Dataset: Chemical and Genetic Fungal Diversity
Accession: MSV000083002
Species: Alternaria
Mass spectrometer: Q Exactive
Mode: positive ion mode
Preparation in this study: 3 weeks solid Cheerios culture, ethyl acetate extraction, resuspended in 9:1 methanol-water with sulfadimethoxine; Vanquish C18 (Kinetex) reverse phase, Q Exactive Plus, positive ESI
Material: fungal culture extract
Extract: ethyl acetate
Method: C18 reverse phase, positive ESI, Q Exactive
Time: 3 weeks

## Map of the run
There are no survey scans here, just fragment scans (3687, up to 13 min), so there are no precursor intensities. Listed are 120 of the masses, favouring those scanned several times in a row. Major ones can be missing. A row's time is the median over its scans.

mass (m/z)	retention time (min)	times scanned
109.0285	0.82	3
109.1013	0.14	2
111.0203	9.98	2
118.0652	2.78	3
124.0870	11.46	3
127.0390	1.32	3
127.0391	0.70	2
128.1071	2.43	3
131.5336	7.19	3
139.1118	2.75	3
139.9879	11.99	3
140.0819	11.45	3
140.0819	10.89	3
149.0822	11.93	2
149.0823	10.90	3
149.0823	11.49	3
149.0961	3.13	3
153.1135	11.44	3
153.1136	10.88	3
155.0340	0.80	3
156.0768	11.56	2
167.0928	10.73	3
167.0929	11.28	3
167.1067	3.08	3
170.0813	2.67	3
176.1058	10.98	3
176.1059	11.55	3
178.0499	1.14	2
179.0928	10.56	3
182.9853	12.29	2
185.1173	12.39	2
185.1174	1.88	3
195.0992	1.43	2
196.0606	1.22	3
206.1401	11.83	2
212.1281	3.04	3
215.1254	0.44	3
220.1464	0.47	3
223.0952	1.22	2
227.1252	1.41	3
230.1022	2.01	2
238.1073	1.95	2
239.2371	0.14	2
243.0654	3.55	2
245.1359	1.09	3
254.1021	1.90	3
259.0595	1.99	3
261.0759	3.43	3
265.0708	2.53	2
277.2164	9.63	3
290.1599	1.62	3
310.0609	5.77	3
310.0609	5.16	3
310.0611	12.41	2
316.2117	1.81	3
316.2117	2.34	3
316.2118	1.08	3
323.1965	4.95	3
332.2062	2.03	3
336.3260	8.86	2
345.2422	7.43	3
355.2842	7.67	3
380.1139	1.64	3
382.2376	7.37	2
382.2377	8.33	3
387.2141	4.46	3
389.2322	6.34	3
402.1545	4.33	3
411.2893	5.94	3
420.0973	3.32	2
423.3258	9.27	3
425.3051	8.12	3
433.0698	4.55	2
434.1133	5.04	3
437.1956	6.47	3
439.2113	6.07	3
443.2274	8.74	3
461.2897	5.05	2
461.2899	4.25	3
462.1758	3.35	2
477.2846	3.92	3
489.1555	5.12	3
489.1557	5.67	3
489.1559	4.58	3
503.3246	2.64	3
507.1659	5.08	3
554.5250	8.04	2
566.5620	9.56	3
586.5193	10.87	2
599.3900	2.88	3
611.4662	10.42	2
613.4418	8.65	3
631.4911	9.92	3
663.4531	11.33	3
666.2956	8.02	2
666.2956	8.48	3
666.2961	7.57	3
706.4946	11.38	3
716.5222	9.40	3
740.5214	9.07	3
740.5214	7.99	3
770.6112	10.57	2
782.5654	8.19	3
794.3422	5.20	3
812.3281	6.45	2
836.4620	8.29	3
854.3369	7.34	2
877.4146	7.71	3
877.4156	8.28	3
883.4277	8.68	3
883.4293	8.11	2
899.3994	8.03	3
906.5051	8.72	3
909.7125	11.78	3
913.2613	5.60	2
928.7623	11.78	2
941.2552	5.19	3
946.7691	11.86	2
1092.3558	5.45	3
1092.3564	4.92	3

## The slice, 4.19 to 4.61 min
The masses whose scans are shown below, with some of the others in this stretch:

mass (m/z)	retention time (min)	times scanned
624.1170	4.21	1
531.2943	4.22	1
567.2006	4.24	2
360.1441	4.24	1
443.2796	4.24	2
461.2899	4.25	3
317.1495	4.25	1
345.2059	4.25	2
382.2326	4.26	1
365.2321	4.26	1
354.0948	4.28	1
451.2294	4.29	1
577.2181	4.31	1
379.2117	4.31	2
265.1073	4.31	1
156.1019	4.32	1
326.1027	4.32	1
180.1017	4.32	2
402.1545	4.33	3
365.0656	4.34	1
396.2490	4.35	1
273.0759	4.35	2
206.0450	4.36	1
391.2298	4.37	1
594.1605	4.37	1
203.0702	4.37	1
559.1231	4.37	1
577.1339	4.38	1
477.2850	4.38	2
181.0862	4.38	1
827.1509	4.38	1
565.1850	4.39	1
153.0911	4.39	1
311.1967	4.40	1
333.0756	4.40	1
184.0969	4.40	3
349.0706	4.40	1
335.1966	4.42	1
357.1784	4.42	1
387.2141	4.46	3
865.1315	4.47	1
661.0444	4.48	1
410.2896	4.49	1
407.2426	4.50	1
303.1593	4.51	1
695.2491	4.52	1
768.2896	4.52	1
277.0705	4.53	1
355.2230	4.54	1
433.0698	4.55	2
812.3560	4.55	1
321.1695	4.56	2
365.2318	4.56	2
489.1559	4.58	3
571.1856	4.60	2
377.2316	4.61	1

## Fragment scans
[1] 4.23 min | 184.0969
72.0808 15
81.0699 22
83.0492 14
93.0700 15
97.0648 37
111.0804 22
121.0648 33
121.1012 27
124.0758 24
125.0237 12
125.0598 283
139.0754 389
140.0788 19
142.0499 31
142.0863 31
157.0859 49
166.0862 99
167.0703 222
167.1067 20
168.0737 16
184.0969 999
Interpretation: Likely formula C9H13NO3 ([M+H]+, ion C9H14NO3+). (p = 0.93).
Annotated peaks: m/z 184.0969 C9H14NO3+ precursor; m/z 167.0703 C9H11O3+ (loss of NH3); m/z 166.0862 C9H12NO2+ (loss of H2O); m/z 157.0859 C8H13O3+ (loss of HCN); m/z 142.0863 C7H12NO2+ (loss of C2H2O); m/z 142.0499 C6H8NO3+ (loss of C3H6); m/z 139.0754 C8H11O2+ (loss of CH3NO); m/z 125.0598 C7H9O2+ (loss of C2H5NO); m/z 124.0758 C7H10NO+ (loss of C2H4O2); m/z 121.0648 C8H9O+ (loss of CH5NO2); m/z 111.0804 C7H11O+ (loss of C2H3NO2); m/z 97.0648 C6H9O+ (loss of C3H5NO2); m/z 81.0699 C6H9+ (loss of C3H5NO3)
Candidates for C9H13NO3 [M+H]+, with the chance of each: 0.15 3-Aipta, CC(=O)C1=C(O)C(C(C)C)NC1=O; 0.85 not listed

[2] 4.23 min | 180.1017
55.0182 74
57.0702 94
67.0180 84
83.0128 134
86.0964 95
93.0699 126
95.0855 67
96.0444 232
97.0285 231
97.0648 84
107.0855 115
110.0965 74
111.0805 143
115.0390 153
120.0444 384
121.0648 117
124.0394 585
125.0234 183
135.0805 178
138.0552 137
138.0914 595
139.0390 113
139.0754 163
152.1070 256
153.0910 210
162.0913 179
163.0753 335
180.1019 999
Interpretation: Ion formula probably C10H14NO2+. (p = 0.87).
Annotated peaks: m/z 180.1019 C10H14NO2+ precursor; m/z 163.0753 C10H11O2+ (loss of NH3); m/z 162.0913 C10H12NO+ (loss of H2O); m/z 153.0910 C9H13O2+ (loss of HCN); m/z 152.1070 C9H14NO+ (loss of CO); m/z 139.0754 C8H11O2+ (loss of C2H3N); m/z 138.0914 C8H12NO+ (loss of C2H2O); m/z 138.0552 C7H8NO2+ (loss of C3H6); m/z 135.0805 C9H11O+ (loss of CH3NO); m/z 124.0394 C6H6NO2+ (loss of C4H8); m/z 121.0648 C8H9O+ (loss of C2H5NO); m/z 120.0444 C7H6NO+ (loss of C3H8O); m/z 111.0805 C7H11O+ (loss of C3H3NO); m/z 110.0965 C7H12N+ (loss of C3H2O2); m/z 107.0855 C8H11+ (loss of C2H3NO2); m/z 97.0648 C6H9O+ (loss of C4H5NO); m/z 97.0285 C5H5O2+ (loss of C5H9N); m/z 96.0444 C5H6NO+ (loss of C5H8O); m/z 95.0855 C7H11+ (loss of C3H3NO2); m/z 93.0699 C7H9+ (loss of C3H5NO2); m/z 83.0128 C4H3O2+ (loss of C6H11N); m/z 67.0180 C4H3O+ (loss of C6H11NO); m/z 57.0702 C4H9+ (loss of C6H5NO2); m/z 55.0182 C3H3O+ (loss of C7H11NO)

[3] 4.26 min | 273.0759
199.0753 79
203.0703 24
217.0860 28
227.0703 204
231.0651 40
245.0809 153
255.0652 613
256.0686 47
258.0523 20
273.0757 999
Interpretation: The ion is C15H13O5+. (p = 1.00).
Annotated peaks: m/z 273.0757 C15H13O5+ precursor; m/z 255.0652 C15H11O4+ (loss of H2O); m/z 245.0809 C14H13O4+ (loss of CO); m/z 231.0651 C13H11O4+ (loss of C2H2O); m/z 227.0703 C14H11O3+ (loss of CH2O2); m/z 217.0860 C13H13O3+ (loss of C2O2); m/z 199.0753 C13H11O2+ (loss of C2H2O3)

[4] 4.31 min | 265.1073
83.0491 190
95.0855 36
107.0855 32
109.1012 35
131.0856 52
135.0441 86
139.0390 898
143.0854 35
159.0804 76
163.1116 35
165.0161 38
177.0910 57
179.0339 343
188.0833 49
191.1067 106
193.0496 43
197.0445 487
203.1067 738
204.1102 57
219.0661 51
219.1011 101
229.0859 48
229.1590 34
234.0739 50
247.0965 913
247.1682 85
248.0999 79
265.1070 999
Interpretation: The ion is C14H17O5+. (p = 1.00).
Annotated peaks: m/z 265.1070 C14H17O5+ precursor; m/z 247.0965 C14H15O4+ (loss of H2O); m/z 229.0859 C14H13O3+ (loss of 2 H2O); m/z 219.1011 C13H15O3+ (loss of CH2O2); m/z 219.0661 C12H11O4+ (loss of C2H6O); m/z 203.1067 C13H15O2+ (loss of CH2O3); m/z 197.0445 C9H9O5+ (loss of C5H8); m/z 193.0496 C10H9O4+ (loss of C4H8O); m/z 191.1067 C12H15O2+ (loss of C2H2O3); m/z 179.0339 C9H7O4+ (loss of C5H10O); m/z 177.0910 C11H13O2+ (loss of C3H4O3); m/z 159.0804 C11H11O+ (loss of C3H6O4); m/z 139.0390 C7H7O3+ (loss of C7H10O2); m/z 135.0441 C8H7O2+ (loss of C6H10O3); m/z 131.0856 C10H11+ (loss of C4H6O5); m/z 83.0491 C5H7O+ (loss of C9H10O4)

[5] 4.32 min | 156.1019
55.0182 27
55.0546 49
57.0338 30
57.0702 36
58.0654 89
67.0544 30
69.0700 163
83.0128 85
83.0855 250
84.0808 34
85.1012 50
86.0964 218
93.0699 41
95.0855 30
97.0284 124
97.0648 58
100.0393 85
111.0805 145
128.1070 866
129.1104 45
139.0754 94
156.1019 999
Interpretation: The ion is C8H14NO2+. (p = 1.00).
Annotated peaks: m/z 156.1019 C8H14NO2+ precursor; m/z 139.0754 C8H11O2+ (loss of NH3); m/z 128.1070 C7H14NO+ (loss of CO); m/z 111.0805 C7H11O+ (loss of CH3NO); m/z 100.0393 C4H6NO2+ (loss of C4H8); m/z 97.0648 C6H9O+ (loss of C2H5NO); m/z 97.0284 C5H5O2+ (loss of C3H9N); m/z 93.0699 C7H9+ (loss of CH5NO2); m/z 86.0964 C5H12N+ (loss of C3H2O2); m/z 85.1012 C6H13+ (loss of C2HNO2); m/z 83.0855 C6H11+ (loss of C2H3NO2); m/z 83.0128 C4H3O2+ (loss of C4H11N); m/z 69.0700 C5H9+ (loss of C3H5NO2); m/z 58.0654 C3H8N+ (loss of C5H6O2); m/z 57.0702 C4H9+ (loss of C4H5NO2); m/z 55.0546 C4H7+ (loss of C4H7NO2)

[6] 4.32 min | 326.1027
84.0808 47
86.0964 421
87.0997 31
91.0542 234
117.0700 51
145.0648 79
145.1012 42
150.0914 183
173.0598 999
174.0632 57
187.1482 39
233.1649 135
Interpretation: The ion is C18H16NO5+. (p = 1.00). Likely class: Benzene and substituted derivatives.
Annotated peaks: m/z 173.0598 C11H9O2+ (loss of C7H7NO3); m/z 145.0648 C10H9O+ (loss of C8H7NO4); m/z 117.0700 C9H9+; m/z 91.0542 C7H7+

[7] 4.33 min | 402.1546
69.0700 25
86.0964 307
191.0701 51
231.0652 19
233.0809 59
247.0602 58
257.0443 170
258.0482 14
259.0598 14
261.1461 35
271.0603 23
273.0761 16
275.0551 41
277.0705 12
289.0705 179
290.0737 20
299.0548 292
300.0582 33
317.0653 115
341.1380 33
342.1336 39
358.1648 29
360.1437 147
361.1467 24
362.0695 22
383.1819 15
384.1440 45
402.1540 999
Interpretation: Ion formula probably C21H24NO7+. (p = 0.59).
Annotated peaks: m/z 402.1540 C21H24NO7+ precursor; m/z 384.1440 C21H22NO6+ (loss of H2O); m/z 360.1437 C19H22NO6+ (loss of C2H2O); m/z 358.1648 C20H24NO5+ (loss of CO2); m/z 342.1336 C19H20NO5+ (loss of C2H4O2); m/z 341.1380 C20H21O5+ (loss of CH3NO2); m/z 317.0653 C16H13O7+ (loss of C5H11N); m/z 299.0548 C16H11O6+ (loss of C5H13NO); m/z 289.0705 C15H13O6+ (loss of C6H11NO); m/z 275.0551 C14H11O6+ (loss of C7H13NO); m/z 273.0761 C15H13O5+ (loss of C6H11NO2); m/z 271.0603 C15H11O5+ (loss of C6H13NO2); m/z 259.0598 C14H11O5+ (loss of C7H13NO2); m/z 257.0443 C14H9O5+ (loss of C7H15NO2); m/z 247.0602 C13H11O5+ (loss of C8H13NO2); m/z 233.0809 C13H13O4+ (loss of C8H11NO3); m/z 231.0652 C13H11O4+ (loss of C8H13NO3); m/z 191.0701 C11H11O3+; m/z 86.0964 C5H12N+; m/z 69.0700 C5H9+

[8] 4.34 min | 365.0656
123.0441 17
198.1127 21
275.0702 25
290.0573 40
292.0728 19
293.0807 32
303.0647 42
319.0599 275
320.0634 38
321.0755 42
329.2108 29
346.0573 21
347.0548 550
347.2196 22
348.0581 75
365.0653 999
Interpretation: Likely formula C20H12O7 ([M+H]+, ion C20H13O7+). (p = 0.89).
Annotated peaks: m/z 365.0653 C20H13O7+ precursor; m/z 347.0548 C20H11O6+ (loss of H2O); m/z 321.0755 C19H13O5+ (loss of CO2); m/z 319.0599 C19H11O5+ (loss of CH2O2); m/z 303.0647 C19H11O4+ (loss of CH2O3); m/z 293.0807 C18H13O4+ (loss of C2O3); m/z 275.0702 C18H11O3+ (loss of C2H2O4)
Candidates for C20H12O7 [M+H]+, with the chance of each: 0.22 Gallein, O=C1OC2(c3ccccc31)c1ccc(O)c(O)c1Oc1c2ccc(O)c1O; 0.14 O=C1C=Cc2c3ccc(O)c4c3c(c3ccc(O)c1c23)C(O)C(C(=O)O)O4; 0.08 O=C1OC2(c3ccc(O)cc31)c1cccc(O)c1Oc1c2ccc(O)c1O; 0.06 O=C1OC2(c3ccccc31)c1c(O)cc(O)cc1Oc1cc(O)cc(O)c12; 0.06 O=C1C=Cc2c3ccc(O)c4c3c(c3ccc(O)c1c23)CC(O)(C(=O)O)O4; 0.44 not listed

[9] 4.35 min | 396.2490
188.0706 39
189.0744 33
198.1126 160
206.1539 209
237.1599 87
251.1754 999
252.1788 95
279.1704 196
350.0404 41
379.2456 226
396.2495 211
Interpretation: Ion formula probably C20H34N3O5+. (p = 0.73).
Annotated peaks: m/z 396.2495 C20H34N3O5+ precursor; m/z 379.2456 C20H33N3O4+•; m/z 279.1704 C15H23N2O3+ (loss of C5H11NO2); m/z 251.1754 C14H23N2O2+ (loss of C6H11NO3); m/z 237.1599 C13H21N2O2+ (loss of C7H13NO3); m/z 206.1539 C13H20NO+ (loss of C7H14N2O4); m/z 198.1126 C10H16NO3+ (loss of C10H18N2O2)

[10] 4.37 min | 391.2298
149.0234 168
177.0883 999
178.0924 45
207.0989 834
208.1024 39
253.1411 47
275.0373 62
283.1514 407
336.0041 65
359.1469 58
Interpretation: [M+H]+ of Hexa(methoxymethyl)melamine (C15H30N6O6); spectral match. COCN(COC)c1nc(N(COC)COC)nc(N(COC)COC)n1. Compound class: Organic nitrogen compounds > Organonitrogen compounds.
Annotated peaks: m/z 207.0989 C8H11N6O+; m/z 177.0883 C7H9N6+

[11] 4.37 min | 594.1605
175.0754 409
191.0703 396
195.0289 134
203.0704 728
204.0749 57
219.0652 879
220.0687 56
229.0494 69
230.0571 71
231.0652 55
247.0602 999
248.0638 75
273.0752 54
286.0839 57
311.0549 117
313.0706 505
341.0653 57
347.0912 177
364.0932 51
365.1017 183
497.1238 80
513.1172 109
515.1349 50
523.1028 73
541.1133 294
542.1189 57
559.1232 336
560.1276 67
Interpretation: Likely formula C30H24O12 ([M+NH4]+, ion C30H28NO12+). (p = 0.98).
Annotated peaks: m/z 559.1232 C30H23O11+ (loss of H2O + NH3); m/z 541.1133 C30H21O10+ (loss of 2 H2O + NH3); m/z 523.1028 C30H19O9+; m/z 515.1349 C29H23O9+ (loss of CH5NO3); m/z 513.1172 C29H21O9+; m/z 497.1238 C29H21O8+; m/z 365.1017 C21H17O6+; m/z 347.0912 C21H15O5+; m/z 341.0653 C18H13O7+; m/z 313.0706 C17H13O6+; m/z 311.0549 C17H11O6+; m/z 273.0752 C15H13O5+; m/z 247.0602 C13H11O5+; m/z 231.0652 C13H11O4+; m/z 229.0494 C13H9O4+; m/z 219.0652 C12H11O4+; m/z 203.0704 C12H11O3+; m/z 195.0289 C9H7O5+; m/z 191.0703 C11H11O3+; m/z 175.0754 C11H11O2+

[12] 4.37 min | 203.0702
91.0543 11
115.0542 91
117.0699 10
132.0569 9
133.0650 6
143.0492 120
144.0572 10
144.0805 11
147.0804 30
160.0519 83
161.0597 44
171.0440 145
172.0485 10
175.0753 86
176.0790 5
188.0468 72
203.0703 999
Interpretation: The ion is C12H11O3+. (p = 1.00).
Annotated peaks: m/z 203.0703 C12H11O3+ precursor; m/z 188.0468 C11H8O3+•; m/z 175.0753 C11H11O2+ (loss of CO); m/z 171.0440 C11H7O2+ (loss of CH4O); m/z 161.0597 C10H9O2+ (loss of C2H2O); m/z 160.0519 C10H8O2+•; m/z 147.0804 C10H11O+ (loss of C2O2); m/z 143.0492 C10H7O+ (loss of C2H4O2); m/z 133.0650 C9H9O+ (loss of C3H2O2); m/z 117.0699 C9H9+ (loss of C3H2O3); m/z 115.0542 C9H7+ (loss of C3H4O3); m/z 91.0543 C7H7+ (loss of C5H4O3)

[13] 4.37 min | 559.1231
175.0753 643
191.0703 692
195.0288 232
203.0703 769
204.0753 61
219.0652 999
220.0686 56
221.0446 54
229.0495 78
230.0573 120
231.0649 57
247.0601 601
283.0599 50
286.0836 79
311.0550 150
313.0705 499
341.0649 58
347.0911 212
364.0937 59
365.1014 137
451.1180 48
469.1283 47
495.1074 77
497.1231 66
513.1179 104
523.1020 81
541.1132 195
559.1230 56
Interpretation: Elutes with scan 11, and the two masses fit one molecule, C30H24O12, as [M+NH4]+ there and [M+H-H2O]+ here. The ion is then C30H23O11+.
Annotated peaks: m/z 559.1230 C30H23O11+ precursor; m/z 541.1132 C30H21O10+ (loss of H2O); m/z 523.1020 C30H19O9+ (loss of 2 H2O); m/z 513.1179 C29H21O9+ (loss of CH2O2); m/z 497.1231 C29H21O8+ (loss of CH2O3); m/z 495.1074 C29H19O8+ (loss of CH2O2 + H2O); m/z 469.1283 C28H21O7+ (loss of C2H2O4); m/z 451.1180 C28H19O6+ (loss of C2H4O5); m/z 365.1014 C21H17O6+ (loss of C9H6O5); m/z 347.0911 C21H15O5+; m/z 341.0649 C18H13O7+; m/z 313.0705 C17H13O6+; m/z 311.0550 C17H11O6+; m/z 283.0599 C16H11O5+; m/z 247.0601 C13H11O5+; m/z 231.0649 C13H11O4+; m/z 230.0573 C13H10O4+•; m/z 229.0495 C13H9O4+; m/z 221.0446 C11H9O5+; m/z 219.0652 C12H11O4+; m/z 203.0703 C12H11O3+; m/z 195.0288 C9H7O5+; m/z 191.0703 C11H11O3+; m/z 175.0753 C11H11O2+

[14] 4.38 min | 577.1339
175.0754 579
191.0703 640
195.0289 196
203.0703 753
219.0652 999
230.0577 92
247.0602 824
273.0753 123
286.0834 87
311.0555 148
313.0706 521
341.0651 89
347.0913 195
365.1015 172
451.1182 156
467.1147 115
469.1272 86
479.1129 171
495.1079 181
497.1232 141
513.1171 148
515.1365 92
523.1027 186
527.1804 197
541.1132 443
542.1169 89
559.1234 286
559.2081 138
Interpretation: Appears at about the same time as scan 11, and together they fit one molecule, C30H24O12, as [M+NH4]+ there and [M+H]+ here. So this ion is probably C30H25O12+.
Annotated peaks: m/z 559.1234 C30H23O11+ (loss of H2O); m/z 541.1132 C30H21O10+ (loss of 2 H2O); m/z 523.1027 C30H19O9+ (loss of 3 H2O); m/z 513.1171 C29H21O9+ (loss of CH2O2 + H2O); m/z 497.1232 C29H21O8+ (loss of CH4O4); m/z 495.1079 C29H19O8+; m/z 479.1129 C29H19O7+; m/z 469.1272 C28H21O7+ (loss of C2H4O5); m/z 451.1182 C28H19O6+ (loss of C2H6O6); m/z 365.1015 C21H17O6+; m/z 347.0913 C21H15O5+; m/z 341.0651 C18H13O7+; m/z 313.0706 C17H13O6+; m/z 311.0555 C17H11O6+; m/z 273.0753 C15H13O5+; m/z 247.0602 C13H11O5+; m/z 219.0652 C12H11O4+; m/z 203.0703 C12H11O3+; m/z 195.0289 C9H7O5+; m/z 191.0703 C11H11O3+; m/z 175.0754 C11H11O2+

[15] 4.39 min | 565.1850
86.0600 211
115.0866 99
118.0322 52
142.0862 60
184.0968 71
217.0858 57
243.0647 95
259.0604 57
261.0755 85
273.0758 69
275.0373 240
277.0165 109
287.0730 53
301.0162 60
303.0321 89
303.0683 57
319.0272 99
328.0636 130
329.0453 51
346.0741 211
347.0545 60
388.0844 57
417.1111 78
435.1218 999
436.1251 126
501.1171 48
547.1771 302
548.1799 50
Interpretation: Ion formula probably C29H30ClN4O6+. (p = 0.59).
Annotated peaks: m/z 435.1218 C23H20ClN4O3+ (loss of C6H10O3); m/z 388.0844 C22H15ClN3O2+ (loss of C7H15NO4); m/z 346.0741 C20H13ClN3O+; m/z 328.0636 C20H11ClN3+; m/z 303.0683 C19H12ClN2+; m/z 275.0373 C17H8ClN2+; m/z 259.0604 C14H11O5+; m/z 184.0968 C9H14NO3+; m/z 142.0862 C7H12NO2+; m/z 115.0866 C5H11N2O+; m/z 86.0600 C4H8NO+

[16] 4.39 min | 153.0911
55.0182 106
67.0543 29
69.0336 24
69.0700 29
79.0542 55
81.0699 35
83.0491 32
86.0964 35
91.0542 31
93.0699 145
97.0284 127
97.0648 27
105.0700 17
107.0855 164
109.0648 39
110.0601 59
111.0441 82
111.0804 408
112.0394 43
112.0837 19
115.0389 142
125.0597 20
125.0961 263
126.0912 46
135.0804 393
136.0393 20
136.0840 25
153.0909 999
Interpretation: The ion is C9H13O2+. (p = 1.00).
Annotated peaks: m/z 153.0909 C9H13O2+ precursor; m/z 135.0804 C9H11O+ (loss of H2O); m/z 125.0961 C8H13O+ (loss of CO); m/z 125.0597 C7H9O2+ (loss of C2H4); m/z 111.0804 C7H11O+ (loss of C2H2O); m/z 111.0441 C6H7O2+ (loss of C3H6); m/z 109.0648 C7H9O+ (loss of C2H4O); m/z 107.0855 C8H11+ (loss of CH2O2); m/z 105.0700 C8H9+ (loss of CH4O2); m/z 97.0648 C6H9O+ (loss of C3H4O); m/z 97.0284 C5H5O2+ (loss of C4H8); m/z 93.0699 C7H9+ (loss of C2H4O2); m/z 91.0542 C7H7+ (loss of C2H6O2); m/z 83.0491 C5H7O+ (loss of C4H6O); m/z 81.0699 C6H9+ (loss of C3H4O2); m/z 79.0542 C6H7+ (loss of C3H6O2); m/z 69.0700 C5H9+ (loss of C4H4O2); m/z 69.0336 C4H5O+ (loss of C5H8O); m/z 67.0543 C5H7+ (loss of C4H6O2); m/z 55.0182 C3H3O+ (loss of C6H10O)

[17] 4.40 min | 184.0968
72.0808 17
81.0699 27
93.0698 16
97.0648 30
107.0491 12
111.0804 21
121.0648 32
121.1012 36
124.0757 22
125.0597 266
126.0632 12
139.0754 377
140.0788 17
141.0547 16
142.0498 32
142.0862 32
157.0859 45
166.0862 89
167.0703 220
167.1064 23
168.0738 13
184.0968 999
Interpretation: Likely formula C9H13NO3 ([M+H]+, ion C9H14NO3+). (p = 0.93).
Annotated peaks: m/z 184.0968 C9H14NO3+ precursor; m/z 167.0703 C9H11O3+ (loss of NH3); m/z 166.0862 C9H12NO2+ (loss of H2O); m/z 157.0859 C8H13O3+ (loss of HCN); m/z 142.0862 C7H12NO2+ (loss of C2H2O); m/z 142.0498 C6H8NO3+ (loss of C3H6); m/z 141.0547 C7H9O3+ (loss of C2H5N); m/z 139.0754 C8H11O2+ (loss of CH3NO); m/z 125.0597 C7H9O2+ (loss of C2H5NO); m/z 124.0757 C7H10NO+ (loss of C2H4O2); m/z 121.0648 C8H9O+ (loss of CH5NO2); m/z 111.0804 C7H11O+ (loss of C2H3NO2); m/z 97.0648 C6H9O+ (loss of C3H5NO2); m/z 93.0698 C7H9+ (loss of C2H5NO3); m/z 81.0699 C6H9+ (loss of C3H5NO3); m/z 72.0808 C4H10N+ (loss of C5H4O3)
Candidates for C9H13NO3 [M+H]+, with the chance of each: 0.15 3-Aipta, CC(=O)C1=C(O)C(C(C)C)NC1=O; 0.85 not listed

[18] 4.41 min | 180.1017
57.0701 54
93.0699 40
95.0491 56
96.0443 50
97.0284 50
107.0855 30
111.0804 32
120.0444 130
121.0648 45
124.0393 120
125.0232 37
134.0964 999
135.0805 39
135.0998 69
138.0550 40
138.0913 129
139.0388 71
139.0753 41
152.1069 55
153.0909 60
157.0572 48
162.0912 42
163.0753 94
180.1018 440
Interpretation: The ion is C10H14NO2+. May be an in-source fragment. (p = 1.00).
Annotated peaks: m/z 180.1018 C10H14NO2+ precursor; m/z 163.0753 C10H11O2+ (loss of NH3); m/z 162.0912 C10H12NO+ (loss of H2O); m/z 153.0909 C9H13O2+ (loss of HCN); m/z 152.1069 C9H14NO+ (loss of CO); m/z 139.0753 C8H11O2+ (loss of C2H3N); m/z 138.0913 C8H12NO+ (loss of C2H2O); m/z 134.0964 C9H12N+ (loss of CH2O2); m/z 124.0393 C6H6NO2+ (loss of C4H8); m/z 121.0648 C8H9O+ (loss of C2H5NO); m/z 120.0444 C7H6NO+ (loss of C3H8O); m/z 97.0284 C5H5O2+ (loss of C5H9N); m/z 96.0443 C5H6NO+ (loss of C5H8O); m/z 95.0491 C6H7O+ (loss of C4H7NO); m/z 93.0699 C7H9+ (loss of C3H5NO2); m/z 57.0701 C4H9+ (loss of C6H5NO2)

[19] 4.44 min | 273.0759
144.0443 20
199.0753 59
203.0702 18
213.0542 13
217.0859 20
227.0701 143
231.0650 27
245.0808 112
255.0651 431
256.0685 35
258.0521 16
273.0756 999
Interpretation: The ion is C15H13O5+. (p = 1.00).
Annotated peaks: m/z 273.0756 C15H13O5+ precursor; m/z 255.0651 C15H11O4+ (loss of H2O); m/z 245.0808 C14H13O4+ (loss of CO); m/z 231.0650 C13H11O4+ (loss of C2H2O); m/z 227.0701 C14H11O3+ (loss of CH2O2); m/z 217.0859 C13H13O3+ (loss of C2O2); m/z 203.0702 C12H11O3+ (loss of C3H2O2); m/z 199.0753 C13H11O2+ (loss of C2H2O3)

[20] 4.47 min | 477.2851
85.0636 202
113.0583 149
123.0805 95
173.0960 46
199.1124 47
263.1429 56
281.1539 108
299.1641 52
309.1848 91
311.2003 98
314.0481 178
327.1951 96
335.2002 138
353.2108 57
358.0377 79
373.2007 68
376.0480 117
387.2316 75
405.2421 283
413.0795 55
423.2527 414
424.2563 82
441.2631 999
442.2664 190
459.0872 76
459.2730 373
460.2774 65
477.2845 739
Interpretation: The ion is C27H41O7+. (p = 1.00).
Annotated peaks: m/z 477.2845 C27H41O7+ precursor; m/z 459.2730 C27H39O6+ (loss of H2O); m/z 441.2631 C27H37O5+ (loss of 2 H2O); m/z 423.2527 C27H35O4+ (loss of 3 H2O); m/z 405.2421 C27H33O3+; m/z 387.2316 C27H31O2+; m/z 373.2007 C22H29O5+ (loss of C5H12O2); m/z 327.1951 C21H27O3+ (loss of C6H14O4); m/z 311.2003 C21H27O2+ (loss of C6H14O5); m/z 299.1641 C19H23O3+ (loss of C8H18O4); m/z 199.1124 C14H15O+; m/z 173.0960 C12H13O+; m/z 123.0805 C8H11O+

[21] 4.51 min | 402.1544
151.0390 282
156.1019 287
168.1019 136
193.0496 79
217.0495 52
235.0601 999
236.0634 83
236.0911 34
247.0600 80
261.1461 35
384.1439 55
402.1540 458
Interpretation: Likely formula C21H23NO7 ([M+H]+, ion C21H24NO7+). (p = 0.87).
Annotated peaks: m/z 402.1540 C21H24NO7+ precursor; m/z 384.1439 C21H22NO6+ (loss of H2O); m/z 247.0600 C13H11O5+ (loss of C8H13NO2); m/z 235.0601 C12H11O5+ (loss of C9H13NO2); m/z 217.0495 C12H9O4+ (loss of C9H15NO3); m/z 193.0496 C10H9O4+; m/z 168.1019 C9H14NO2+; m/z 156.1019 C8H14NO2+; m/z 151.0390 C8H7O3+

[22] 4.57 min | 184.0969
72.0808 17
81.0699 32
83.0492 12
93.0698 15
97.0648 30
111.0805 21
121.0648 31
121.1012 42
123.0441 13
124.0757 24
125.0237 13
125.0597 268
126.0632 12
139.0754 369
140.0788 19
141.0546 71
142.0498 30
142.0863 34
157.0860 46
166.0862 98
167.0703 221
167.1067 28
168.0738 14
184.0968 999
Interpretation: Likely formula C9H13NO3 ([M+H]+, ion C9H14NO3+). (p = 0.92).
Annotated peaks: m/z 184.0968 C9H14NO3+ precursor; m/z 167.0703 C9H11O3+ (loss of NH3); m/z 166.0862 C9H12NO2+ (loss of H2O); m/z 157.0860 C8H13O3+ (loss of HCN); m/z 142.0863 C7H12NO2+ (loss of C2H2O); m/z 142.0498 C6H8NO3+ (loss of C3H6); m/z 141.0546 C7H9O3+ (loss of C2H5N); m/z 139.0754 C8H11O2+ (loss of CH3NO); m/z 125.0597 C7H9O2+ (loss of C2H5NO); m/z 124.0757 C7H10NO+ (loss of C2H4O2); m/z 121.0648 C8H9O+ (loss of CH5NO2); m/z 111.0805 C7H11O+ (loss of C2H3NO2); m/z 97.0648 C6H9O+ (loss of C3H5NO2); m/z 93.0698 C7H9+ (loss of C2H5NO3); m/z 81.0699 C6H9+ (loss of C3H5NO3); m/z 72.0808 C4H10N+ (loss of C5H4O3)
Candidates for C9H13NO3 [M+H]+, with the chance of each: 0.15 3-Aipta, CC(=O)C1=C(O)C(C(C)C)NC1=O; 0.85 not listed

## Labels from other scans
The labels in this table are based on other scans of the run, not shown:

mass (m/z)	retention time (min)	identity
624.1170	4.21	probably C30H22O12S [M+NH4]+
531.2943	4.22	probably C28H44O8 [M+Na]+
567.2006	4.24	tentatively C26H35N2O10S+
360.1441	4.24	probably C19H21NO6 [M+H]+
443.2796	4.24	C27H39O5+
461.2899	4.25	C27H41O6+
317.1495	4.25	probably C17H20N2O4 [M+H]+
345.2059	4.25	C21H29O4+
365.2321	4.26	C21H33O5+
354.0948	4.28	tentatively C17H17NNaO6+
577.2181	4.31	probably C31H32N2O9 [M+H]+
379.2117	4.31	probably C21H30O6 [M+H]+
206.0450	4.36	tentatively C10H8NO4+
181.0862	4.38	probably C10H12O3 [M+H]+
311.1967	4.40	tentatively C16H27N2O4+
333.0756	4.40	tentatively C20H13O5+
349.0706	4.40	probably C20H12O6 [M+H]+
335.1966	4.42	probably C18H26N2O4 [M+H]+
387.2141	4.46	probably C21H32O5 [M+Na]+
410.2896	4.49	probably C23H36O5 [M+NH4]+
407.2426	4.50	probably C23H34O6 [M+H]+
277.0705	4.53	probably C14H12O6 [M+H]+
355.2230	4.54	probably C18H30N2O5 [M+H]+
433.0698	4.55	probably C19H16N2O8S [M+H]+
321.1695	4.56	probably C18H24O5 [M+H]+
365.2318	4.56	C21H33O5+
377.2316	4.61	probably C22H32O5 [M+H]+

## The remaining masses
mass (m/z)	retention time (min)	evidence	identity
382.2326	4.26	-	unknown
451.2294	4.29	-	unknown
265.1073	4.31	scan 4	C14H17O5+
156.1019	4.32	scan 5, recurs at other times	C8H14NO2+ (perhaps background, or a peak's tail)
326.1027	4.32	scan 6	C18H16NO5+
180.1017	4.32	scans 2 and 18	tentatively C10H14NO2+
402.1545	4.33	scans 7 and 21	probably C21H23NO7 [M+H]+
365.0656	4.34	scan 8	probably C20H12O7 [M+H]+
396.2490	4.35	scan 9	tentatively C20H34N3O5+
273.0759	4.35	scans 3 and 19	C15H13O5+
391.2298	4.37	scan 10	putatively Hexa(methoxymethyl)melamine, C15H30N6O6 [M+H]+, usually a lab contaminant
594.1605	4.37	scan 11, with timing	probably [M+NH4]+ of the molecule that gives 577.1339 (C30H24O12)
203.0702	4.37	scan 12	C12H11O3+
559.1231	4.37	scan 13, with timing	probably [M+H-H2O]+ of the molecule that gives 577.1339 (C30H24O12)
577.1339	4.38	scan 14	probably C30H24O12 [M+H]+
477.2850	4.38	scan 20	C27H41O7+
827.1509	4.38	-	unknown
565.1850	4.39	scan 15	tentatively C29H30ClN4O6+
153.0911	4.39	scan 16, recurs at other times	C9H13O2+ (perhaps background, or a peak's tail)
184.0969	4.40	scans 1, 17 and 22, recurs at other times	probably C9H13NO3 [M+H]+ (perhaps background, or a peak's tail)
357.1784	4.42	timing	probably [M+Na]+ of the molecule that gives 335.1966 (C18H26N2O4)
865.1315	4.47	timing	probably [2M+H]+ of the molecule that gives 433.0698 (C19H16N2O8S)
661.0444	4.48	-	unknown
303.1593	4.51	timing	probably [M+H-H2O]+ of the molecule that gives 321.1695 (C18H24O5)
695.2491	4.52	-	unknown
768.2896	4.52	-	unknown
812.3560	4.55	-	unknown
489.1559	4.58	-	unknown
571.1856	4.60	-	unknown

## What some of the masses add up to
- At 4.38 min, 3 masses probably come from one molecule, C30H24O12: 577.1339 [M+H]+, 594.1605 [M+NH4]+ and 559.1231 [M+H-H2O]+.
- At 4.42 min, 2 masses probably come from one molecule, C18H26N2O4: 335.1966 [M+H]+ and 357.1784 [M+Na]+.
- At 4.55 min, 2 masses probably come from one molecule, C19H16N2O8S: 433.0698 [M+H]+ and 865.1315 [2M+H]+.
- At 4.56 min, 2 masses probably come from one molecule, C18H24O5: 321.1695 [M+H]+ and 303.1593 [M+H-H2O]+.